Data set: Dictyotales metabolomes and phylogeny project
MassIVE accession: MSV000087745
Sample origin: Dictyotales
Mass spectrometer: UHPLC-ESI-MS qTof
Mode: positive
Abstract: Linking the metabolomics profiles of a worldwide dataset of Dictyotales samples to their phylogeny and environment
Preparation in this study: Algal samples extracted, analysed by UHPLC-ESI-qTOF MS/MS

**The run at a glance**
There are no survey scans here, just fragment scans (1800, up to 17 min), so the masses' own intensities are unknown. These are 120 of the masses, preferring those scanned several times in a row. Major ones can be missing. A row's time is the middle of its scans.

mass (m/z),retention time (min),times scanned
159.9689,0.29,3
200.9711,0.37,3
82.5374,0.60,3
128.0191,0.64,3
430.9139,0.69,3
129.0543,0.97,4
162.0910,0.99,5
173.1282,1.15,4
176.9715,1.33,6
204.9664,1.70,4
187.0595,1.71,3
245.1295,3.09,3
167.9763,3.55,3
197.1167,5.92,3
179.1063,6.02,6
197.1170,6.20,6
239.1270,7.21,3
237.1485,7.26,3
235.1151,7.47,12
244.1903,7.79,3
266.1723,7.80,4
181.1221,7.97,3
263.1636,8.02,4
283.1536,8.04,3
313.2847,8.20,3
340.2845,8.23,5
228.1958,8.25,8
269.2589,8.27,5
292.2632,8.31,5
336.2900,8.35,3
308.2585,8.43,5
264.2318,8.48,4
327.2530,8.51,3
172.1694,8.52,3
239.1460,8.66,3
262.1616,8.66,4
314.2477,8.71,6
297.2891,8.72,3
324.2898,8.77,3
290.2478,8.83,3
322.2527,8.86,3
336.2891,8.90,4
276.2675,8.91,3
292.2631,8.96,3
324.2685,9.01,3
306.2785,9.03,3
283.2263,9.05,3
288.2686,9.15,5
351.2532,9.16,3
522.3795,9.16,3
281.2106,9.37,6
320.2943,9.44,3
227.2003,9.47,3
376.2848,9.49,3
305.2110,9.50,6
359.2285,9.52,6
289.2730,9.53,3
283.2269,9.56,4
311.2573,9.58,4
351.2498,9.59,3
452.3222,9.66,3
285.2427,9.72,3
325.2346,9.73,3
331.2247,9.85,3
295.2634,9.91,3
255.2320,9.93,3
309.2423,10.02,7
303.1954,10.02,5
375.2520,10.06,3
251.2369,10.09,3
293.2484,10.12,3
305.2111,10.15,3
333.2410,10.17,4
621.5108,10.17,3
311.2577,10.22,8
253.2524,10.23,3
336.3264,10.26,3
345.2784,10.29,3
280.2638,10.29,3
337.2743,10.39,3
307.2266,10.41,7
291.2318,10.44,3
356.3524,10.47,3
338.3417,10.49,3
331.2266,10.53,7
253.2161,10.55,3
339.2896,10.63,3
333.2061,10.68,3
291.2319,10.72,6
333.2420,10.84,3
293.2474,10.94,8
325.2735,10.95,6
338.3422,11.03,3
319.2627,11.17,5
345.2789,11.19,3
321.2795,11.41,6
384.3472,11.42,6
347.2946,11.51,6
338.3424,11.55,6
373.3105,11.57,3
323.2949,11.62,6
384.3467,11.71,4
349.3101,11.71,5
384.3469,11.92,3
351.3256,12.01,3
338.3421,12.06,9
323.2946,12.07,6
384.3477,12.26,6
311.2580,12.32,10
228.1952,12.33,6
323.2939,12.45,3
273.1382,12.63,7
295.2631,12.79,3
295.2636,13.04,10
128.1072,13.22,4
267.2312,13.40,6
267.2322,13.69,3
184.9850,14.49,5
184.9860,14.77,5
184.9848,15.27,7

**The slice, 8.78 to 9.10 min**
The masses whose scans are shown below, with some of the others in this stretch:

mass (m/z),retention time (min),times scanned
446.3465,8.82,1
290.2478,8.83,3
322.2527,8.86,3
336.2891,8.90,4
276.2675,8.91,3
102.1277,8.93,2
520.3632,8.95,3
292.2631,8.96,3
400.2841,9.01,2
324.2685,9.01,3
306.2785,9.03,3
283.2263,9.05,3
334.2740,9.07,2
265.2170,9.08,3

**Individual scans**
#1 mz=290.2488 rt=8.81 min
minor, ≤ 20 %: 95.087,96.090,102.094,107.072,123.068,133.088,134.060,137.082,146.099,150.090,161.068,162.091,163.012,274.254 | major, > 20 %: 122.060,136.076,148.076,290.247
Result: C19H32NO+; most likely C19H31NO as [M+H]+. No structure assigned. Estimated probability 0.72.
Fragment ions:
122.060: C7H8NO+
123.068: C7H9NO+•
134.060: C8H8NO+
136.076: C8H10NO+
148.076: C9H10NO+
162.091: C10H12NO+
290.247: precursor

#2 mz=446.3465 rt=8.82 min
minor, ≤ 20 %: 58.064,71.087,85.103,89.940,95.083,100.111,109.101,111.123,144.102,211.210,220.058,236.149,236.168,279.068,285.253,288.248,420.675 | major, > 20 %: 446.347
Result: LDGTS 14:0, C24H47NO6, [M+H]+; lyso-DGTS or lyso-DGTA betaine lipid by its class-specific fragments.
Fragment ions:
58.064: C3H8N+
100.111: C6H14N+
109.101: C8H13+
144.102: C7H14NO2+
236.149: C10H22NO5+
446.347: precursor

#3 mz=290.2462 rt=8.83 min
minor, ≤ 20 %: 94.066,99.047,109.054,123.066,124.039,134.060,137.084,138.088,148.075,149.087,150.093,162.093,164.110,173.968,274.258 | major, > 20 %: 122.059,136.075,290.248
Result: C19H32NO+; most likely C19H31NO as [M+H]+. No structure assigned. Estimated probability 0.72.
Fragment ions:
122.059: C7H8NO+
134.060: C8H8NO+
136.075: C8H10NO+
137.084: C8H11NO+•
148.075: C9H10NO+
290.248: precursor

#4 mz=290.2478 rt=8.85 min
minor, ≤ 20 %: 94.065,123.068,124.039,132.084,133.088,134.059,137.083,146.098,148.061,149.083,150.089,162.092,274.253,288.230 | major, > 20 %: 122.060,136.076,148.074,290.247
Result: C19H32NO+; most likely C19H31NO as [M+H]+. No structure assigned. Estimated probability 0.72.
Fragment ions:
94.065: C6H8N+
122.060: C7H8NO+
123.068: C7H9NO+•
136.076: C8H10NO+
137.083: C8H11NO+•
162.092: C10H12NO+
290.247: precursor

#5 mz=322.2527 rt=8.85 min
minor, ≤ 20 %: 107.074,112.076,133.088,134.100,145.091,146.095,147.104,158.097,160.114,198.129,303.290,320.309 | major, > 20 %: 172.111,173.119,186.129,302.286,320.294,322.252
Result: By mass alone: 172.111 C12H14N+, 158.097 C11H12N+, 112.076 C6H10NO+. No formula scored well. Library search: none.

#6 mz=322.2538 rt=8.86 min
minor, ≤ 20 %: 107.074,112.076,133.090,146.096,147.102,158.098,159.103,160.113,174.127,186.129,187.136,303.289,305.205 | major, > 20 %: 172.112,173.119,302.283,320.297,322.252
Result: By mass alone: 174.127 C12H16N+, 172.112 C12H14N+, 146.096 C10H12N+, 112.076 C6H10NO+. No formula scored well. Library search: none.

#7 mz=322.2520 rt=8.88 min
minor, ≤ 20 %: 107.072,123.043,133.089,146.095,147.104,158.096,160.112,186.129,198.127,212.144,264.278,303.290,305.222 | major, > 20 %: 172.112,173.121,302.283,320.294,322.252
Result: By mass alone: 172.112 C12H14N+, 160.112 C11H14N+, 158.096 C11H12N+. No formula scored well. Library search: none.

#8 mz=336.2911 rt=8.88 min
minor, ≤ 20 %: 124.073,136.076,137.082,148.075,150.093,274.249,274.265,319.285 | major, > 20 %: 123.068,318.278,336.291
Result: C21H38NO2+; most likely C21H37NO2 as [M+H]+. No structure assigned. Estimated probability 0.97.
Fragment ions:
123.068: C7H9NO+•
136.076: C8H10NO+
148.075: C9H10NO+
318.278: C21H36NO+
336.291: precursor

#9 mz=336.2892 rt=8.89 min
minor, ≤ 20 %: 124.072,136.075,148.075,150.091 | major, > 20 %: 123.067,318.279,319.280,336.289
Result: C21H38NO2+; most likely C21H37NO2 as [M+H]+. No structure assigned. Estimated probability 0.98.
Fragment ions:
123.067: C7H9NO+•
136.075: C8H10NO+
148.075: C9H10NO+
150.091: C9H12NO+
318.279: C21H36NO+
336.289: precursor

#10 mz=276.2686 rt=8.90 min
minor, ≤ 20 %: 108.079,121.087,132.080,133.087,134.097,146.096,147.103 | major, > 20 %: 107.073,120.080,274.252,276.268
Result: Ion formula C19H34N+; adduct and structure open. Estimated probability 0.98. Class: Pyridines and derivatives.
Fragment ions:
107.073: C7H9N+•
120.080: C8H10N+
134.097: C9H12N+
276.268: precursor

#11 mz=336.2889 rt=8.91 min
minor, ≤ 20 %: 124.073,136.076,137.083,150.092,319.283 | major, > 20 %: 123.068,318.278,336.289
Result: C21H38NO2+; most likely C21H37NO2 as [M+H]+. No structure assigned. Estimated probability 0.98.
Fragment ions:
123.068: C7H9NO+•
136.076: C8H10NO+
318.278: C21H36NO+
336.289: precursor

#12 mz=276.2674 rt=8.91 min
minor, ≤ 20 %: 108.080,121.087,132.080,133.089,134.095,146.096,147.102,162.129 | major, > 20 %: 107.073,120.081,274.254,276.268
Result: Ion formula C19H34N+; adduct and structure open. Estimated probability 0.98. Class: Pyridines and derivatives.
Fragment ions:
107.073: C7H9N+•
108.080: C7H10N+
120.081: C8H10N+
276.268: precursor

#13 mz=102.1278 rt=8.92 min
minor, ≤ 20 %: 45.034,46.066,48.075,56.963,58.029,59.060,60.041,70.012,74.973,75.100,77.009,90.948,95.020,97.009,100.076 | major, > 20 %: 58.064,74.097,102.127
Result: Ion formula C6H16N+; adduct and structure open. A better scan would help confirm this.

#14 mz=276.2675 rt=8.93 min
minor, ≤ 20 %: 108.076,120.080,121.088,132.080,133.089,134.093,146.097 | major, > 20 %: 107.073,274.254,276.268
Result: Ion formula C19H34N+; adduct and structure open. Estimated probability 0.98. Class: Pyridines and derivatives.
Fragment ions:
107.073: C7H9N+•
120.080: C8H10N+
121.088: C8H11N+•
276.268: precursor

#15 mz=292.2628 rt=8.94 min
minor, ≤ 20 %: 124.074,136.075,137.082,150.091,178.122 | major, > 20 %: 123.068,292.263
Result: C19H34NO+; most likely C19H33NO as [M+H]+. No structure assigned. Estimated probability 0.99.
Fragment ions:
123.068: C7H9NO+•
136.075: C8H10NO+
150.091: C9H12NO+
178.122: C11H16NO+
292.263: precursor
Structure candidates for C19H33NO [M+H]+, most likely first:
CCCCCCCCCCCCCc1nc(C)ccc1O (in silico): 9%
CCCCCCCCCCCCCc1ccc(O)c(C)n1 (in silico): 6%
not listed: 85%

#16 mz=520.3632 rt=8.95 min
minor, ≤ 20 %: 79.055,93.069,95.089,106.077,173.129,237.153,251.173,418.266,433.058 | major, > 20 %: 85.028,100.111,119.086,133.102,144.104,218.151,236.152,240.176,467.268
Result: By mass alone: 119.086 C9H11+, 93.069 C7H9+, 85.028 C4H5O2+, 79.055 C6H7+. No formula scored well. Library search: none.

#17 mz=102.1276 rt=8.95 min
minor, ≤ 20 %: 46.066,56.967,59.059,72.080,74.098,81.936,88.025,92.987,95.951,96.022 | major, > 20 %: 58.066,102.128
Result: Tentatively Triethylamine, CCN(CC)CC (C6H15N, [M+H]+).

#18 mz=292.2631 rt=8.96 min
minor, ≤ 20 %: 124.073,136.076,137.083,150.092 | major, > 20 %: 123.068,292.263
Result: C19H34NO+; most likely C19H33NO as [M+H]+. No structure assigned. Estimated probability 0.99.
Fragment ions:
123.068: C7H9NO+•
136.076: C8H10NO+
150.092: C9H12NO+
292.263: precursor
Structure candidates for C19H33NO [M+H]+, most likely first:
CCCCCCCCCCCCCc1nc(C)ccc1O (in silico): 9%
CCCCCCCCCCCCCc1ccc(O)c(C)n1 (in silico): 6%
not listed: 85%

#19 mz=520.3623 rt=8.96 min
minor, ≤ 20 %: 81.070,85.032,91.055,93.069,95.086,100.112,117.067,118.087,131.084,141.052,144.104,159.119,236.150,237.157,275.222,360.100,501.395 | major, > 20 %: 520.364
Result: Tentative composition C30H50NO6+.

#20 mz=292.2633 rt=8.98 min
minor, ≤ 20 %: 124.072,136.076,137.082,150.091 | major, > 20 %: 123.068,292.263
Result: C19H34NO+; most likely C19H33NO as [M+H]+. No structure assigned. Estimated probability 0.99.
Fragment ions:
123.068: C7H9NO+•
136.076: C8H10NO+
150.091: C9H12NO+
292.263: precursor
Structure candidates for C19H33NO [M+H]+, most likely first:
CCCCCCCCCCCCCc1nc(C)ccc1O (in silico): 9%
CCCCCCCCCCCCCc1ccc(O)c(C)n1 (in silico): 6%
not listed: 85%

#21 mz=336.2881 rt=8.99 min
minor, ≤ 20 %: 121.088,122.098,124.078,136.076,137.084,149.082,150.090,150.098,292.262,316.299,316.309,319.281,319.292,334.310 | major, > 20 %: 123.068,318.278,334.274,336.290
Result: Ion formula C21H38NO2+; adduct and structure open. Estimated probability 0.91.
Fragment ions:
123.068: C7H9NO+•
136.076: C8H10NO+
292.262: C19H34NO+
318.278: C21H36NO+
336.290: precursor

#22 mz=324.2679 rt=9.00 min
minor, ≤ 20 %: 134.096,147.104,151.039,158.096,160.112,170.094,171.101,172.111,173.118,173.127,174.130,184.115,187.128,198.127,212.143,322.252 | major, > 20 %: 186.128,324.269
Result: By mass alone: 160.112 C11H14N+, 158.096 C11H12N+, 134.096 C9H12N+. No formula scored well. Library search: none.

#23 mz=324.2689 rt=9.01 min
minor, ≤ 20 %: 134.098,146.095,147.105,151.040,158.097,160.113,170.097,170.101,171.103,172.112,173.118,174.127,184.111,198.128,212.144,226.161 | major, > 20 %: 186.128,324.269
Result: Tentative composition C23H34N+. Estimated probability 0.72.
Fragment ions:
147.105: C10H13N+•
158.097: C11H12N+
160.113: C11H14N+
170.097: C12H12N+
171.103: C12H13N+•
172.112: C12H14N+
174.127: C12H16N+
186.128: C13H16N+
198.128: C14H16N+
212.144: C15H18N+

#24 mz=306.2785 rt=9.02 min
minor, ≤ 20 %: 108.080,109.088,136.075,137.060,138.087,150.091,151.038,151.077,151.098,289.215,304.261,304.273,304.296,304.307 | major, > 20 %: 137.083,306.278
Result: C20H36NO+; most likely C20H35NO as [M+H]+. No structure assigned. Estimated probability 0.91.
Fragment ions:
136.075: C8H10NO+
137.083: C8H11NO+•
150.091: C9H12NO+
306.278: precursor

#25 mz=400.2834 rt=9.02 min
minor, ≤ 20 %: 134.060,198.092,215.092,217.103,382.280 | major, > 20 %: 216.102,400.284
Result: Tentative composition C25H38NO3+. Estimated probability 0.85.
Fragment ions:
134.060: C8H8NO+
198.092: C13H12NO+
216.102: C13H14NO2+
400.284: precursor

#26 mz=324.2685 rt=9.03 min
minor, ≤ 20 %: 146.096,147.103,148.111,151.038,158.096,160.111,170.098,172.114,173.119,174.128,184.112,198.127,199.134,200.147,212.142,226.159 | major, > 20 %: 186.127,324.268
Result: Tentative composition C23H34N+. Estimated probability 0.72.
Fragment ions:
146.096: C10H12N+
148.111: C10H14N+
158.096: C11H12N+
160.111: C11H14N+
173.119: C12H15N+•
174.128: C12H16N+
184.112: C13H14N+
186.127: C13H16N+
198.127: C14H16N+
212.142: C15H18N+
226.159: C16H20N+
324.268: precursor

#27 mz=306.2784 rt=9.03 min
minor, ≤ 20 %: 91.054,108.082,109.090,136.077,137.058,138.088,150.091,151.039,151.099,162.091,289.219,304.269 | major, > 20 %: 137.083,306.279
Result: C20H36NO+; most likely C20H35NO as [M+H]+. No structure assigned. Estimated probability 0.92.
Fragment ions:
91.054: C7H7+
108.082: C7H10N+
137.083: C8H11NO+•
150.091: C9H12NO+
306.279: precursor

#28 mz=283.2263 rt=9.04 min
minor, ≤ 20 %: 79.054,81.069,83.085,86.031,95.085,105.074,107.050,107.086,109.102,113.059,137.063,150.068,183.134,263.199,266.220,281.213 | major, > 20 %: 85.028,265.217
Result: Ion formula C17H31O3+; adduct and structure open. Estimated probability 0.99.
Fragment ions:
79.054: C6H7+
81.069: C6H9+
83.085: C6H11+
85.028: C4H5O2+
95.085: C7H11+
107.050: C7H7O+
107.086: C8H11+
109.102: C8H13+
113.059: C6H9O2+
265.217: C17H29O2+

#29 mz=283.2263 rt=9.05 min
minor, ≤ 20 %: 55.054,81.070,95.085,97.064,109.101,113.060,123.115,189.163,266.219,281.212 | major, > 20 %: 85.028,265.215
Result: Ion formula C17H31O3+; adduct and structure open. Estimated probability 0.99.
Fragment ions:
55.054: C4H7+
81.070: C6H9+
85.028: C4H5O2+
95.085: C7H11+
97.064: C6H9O+
109.101: C8H13+
113.060: C6H9O2+
265.215: C17H29O2+

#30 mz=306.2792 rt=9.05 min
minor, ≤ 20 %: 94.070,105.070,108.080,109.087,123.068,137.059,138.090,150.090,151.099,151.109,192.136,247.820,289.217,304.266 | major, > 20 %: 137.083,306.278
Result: C20H36NO+; most likely C20H35NO as [M+H]+. No structure assigned. Estimated probability 0.90.
Fragment ions:
105.070: C8H9+
137.083: C8H11NO+•
138.090: C8H12NO+
150.090: C9H12NO+
151.099: C9H13NO+•
306.278: precursor

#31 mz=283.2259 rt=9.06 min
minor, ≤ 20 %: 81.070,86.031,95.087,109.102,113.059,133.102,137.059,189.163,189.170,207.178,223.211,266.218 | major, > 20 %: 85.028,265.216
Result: Ion formula C17H31O3+; adduct and structure open. Estimated probability 0.99.
Fragment ions:
81.070: C6H9+
85.028: C4H5O2+
109.102: C8H13+
113.059: C6H9O2+
137.059: C8H9O2+
189.163: C14H21+
265.216: C17H29O2+

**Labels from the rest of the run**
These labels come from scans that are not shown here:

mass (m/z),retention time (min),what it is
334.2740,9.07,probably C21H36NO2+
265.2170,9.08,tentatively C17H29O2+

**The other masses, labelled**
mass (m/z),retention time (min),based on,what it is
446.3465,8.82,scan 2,"LDGTS 14:0, C24H47NO6 [M+H]+"
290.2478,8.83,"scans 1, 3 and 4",probably C19H31NO [M+H]+
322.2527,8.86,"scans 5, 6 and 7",unlabelled
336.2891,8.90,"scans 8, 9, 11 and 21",probably C21H37NO2 [M+H]+
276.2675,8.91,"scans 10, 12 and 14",C19H34N+
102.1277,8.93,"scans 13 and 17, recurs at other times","tentatively Triethylamine, C6H15N [M+H]+, usually a lab contaminant (perhaps background, or a peak's tail)"
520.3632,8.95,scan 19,tentatively C30H50NO6+
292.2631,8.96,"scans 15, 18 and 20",probably C19H33NO [M+H]+
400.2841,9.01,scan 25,tentatively C25H38NO3+
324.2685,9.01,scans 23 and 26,tentatively C23H34N+
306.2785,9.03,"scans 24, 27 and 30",probably C20H35NO [M+H]+
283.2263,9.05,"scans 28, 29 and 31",C17H31O3+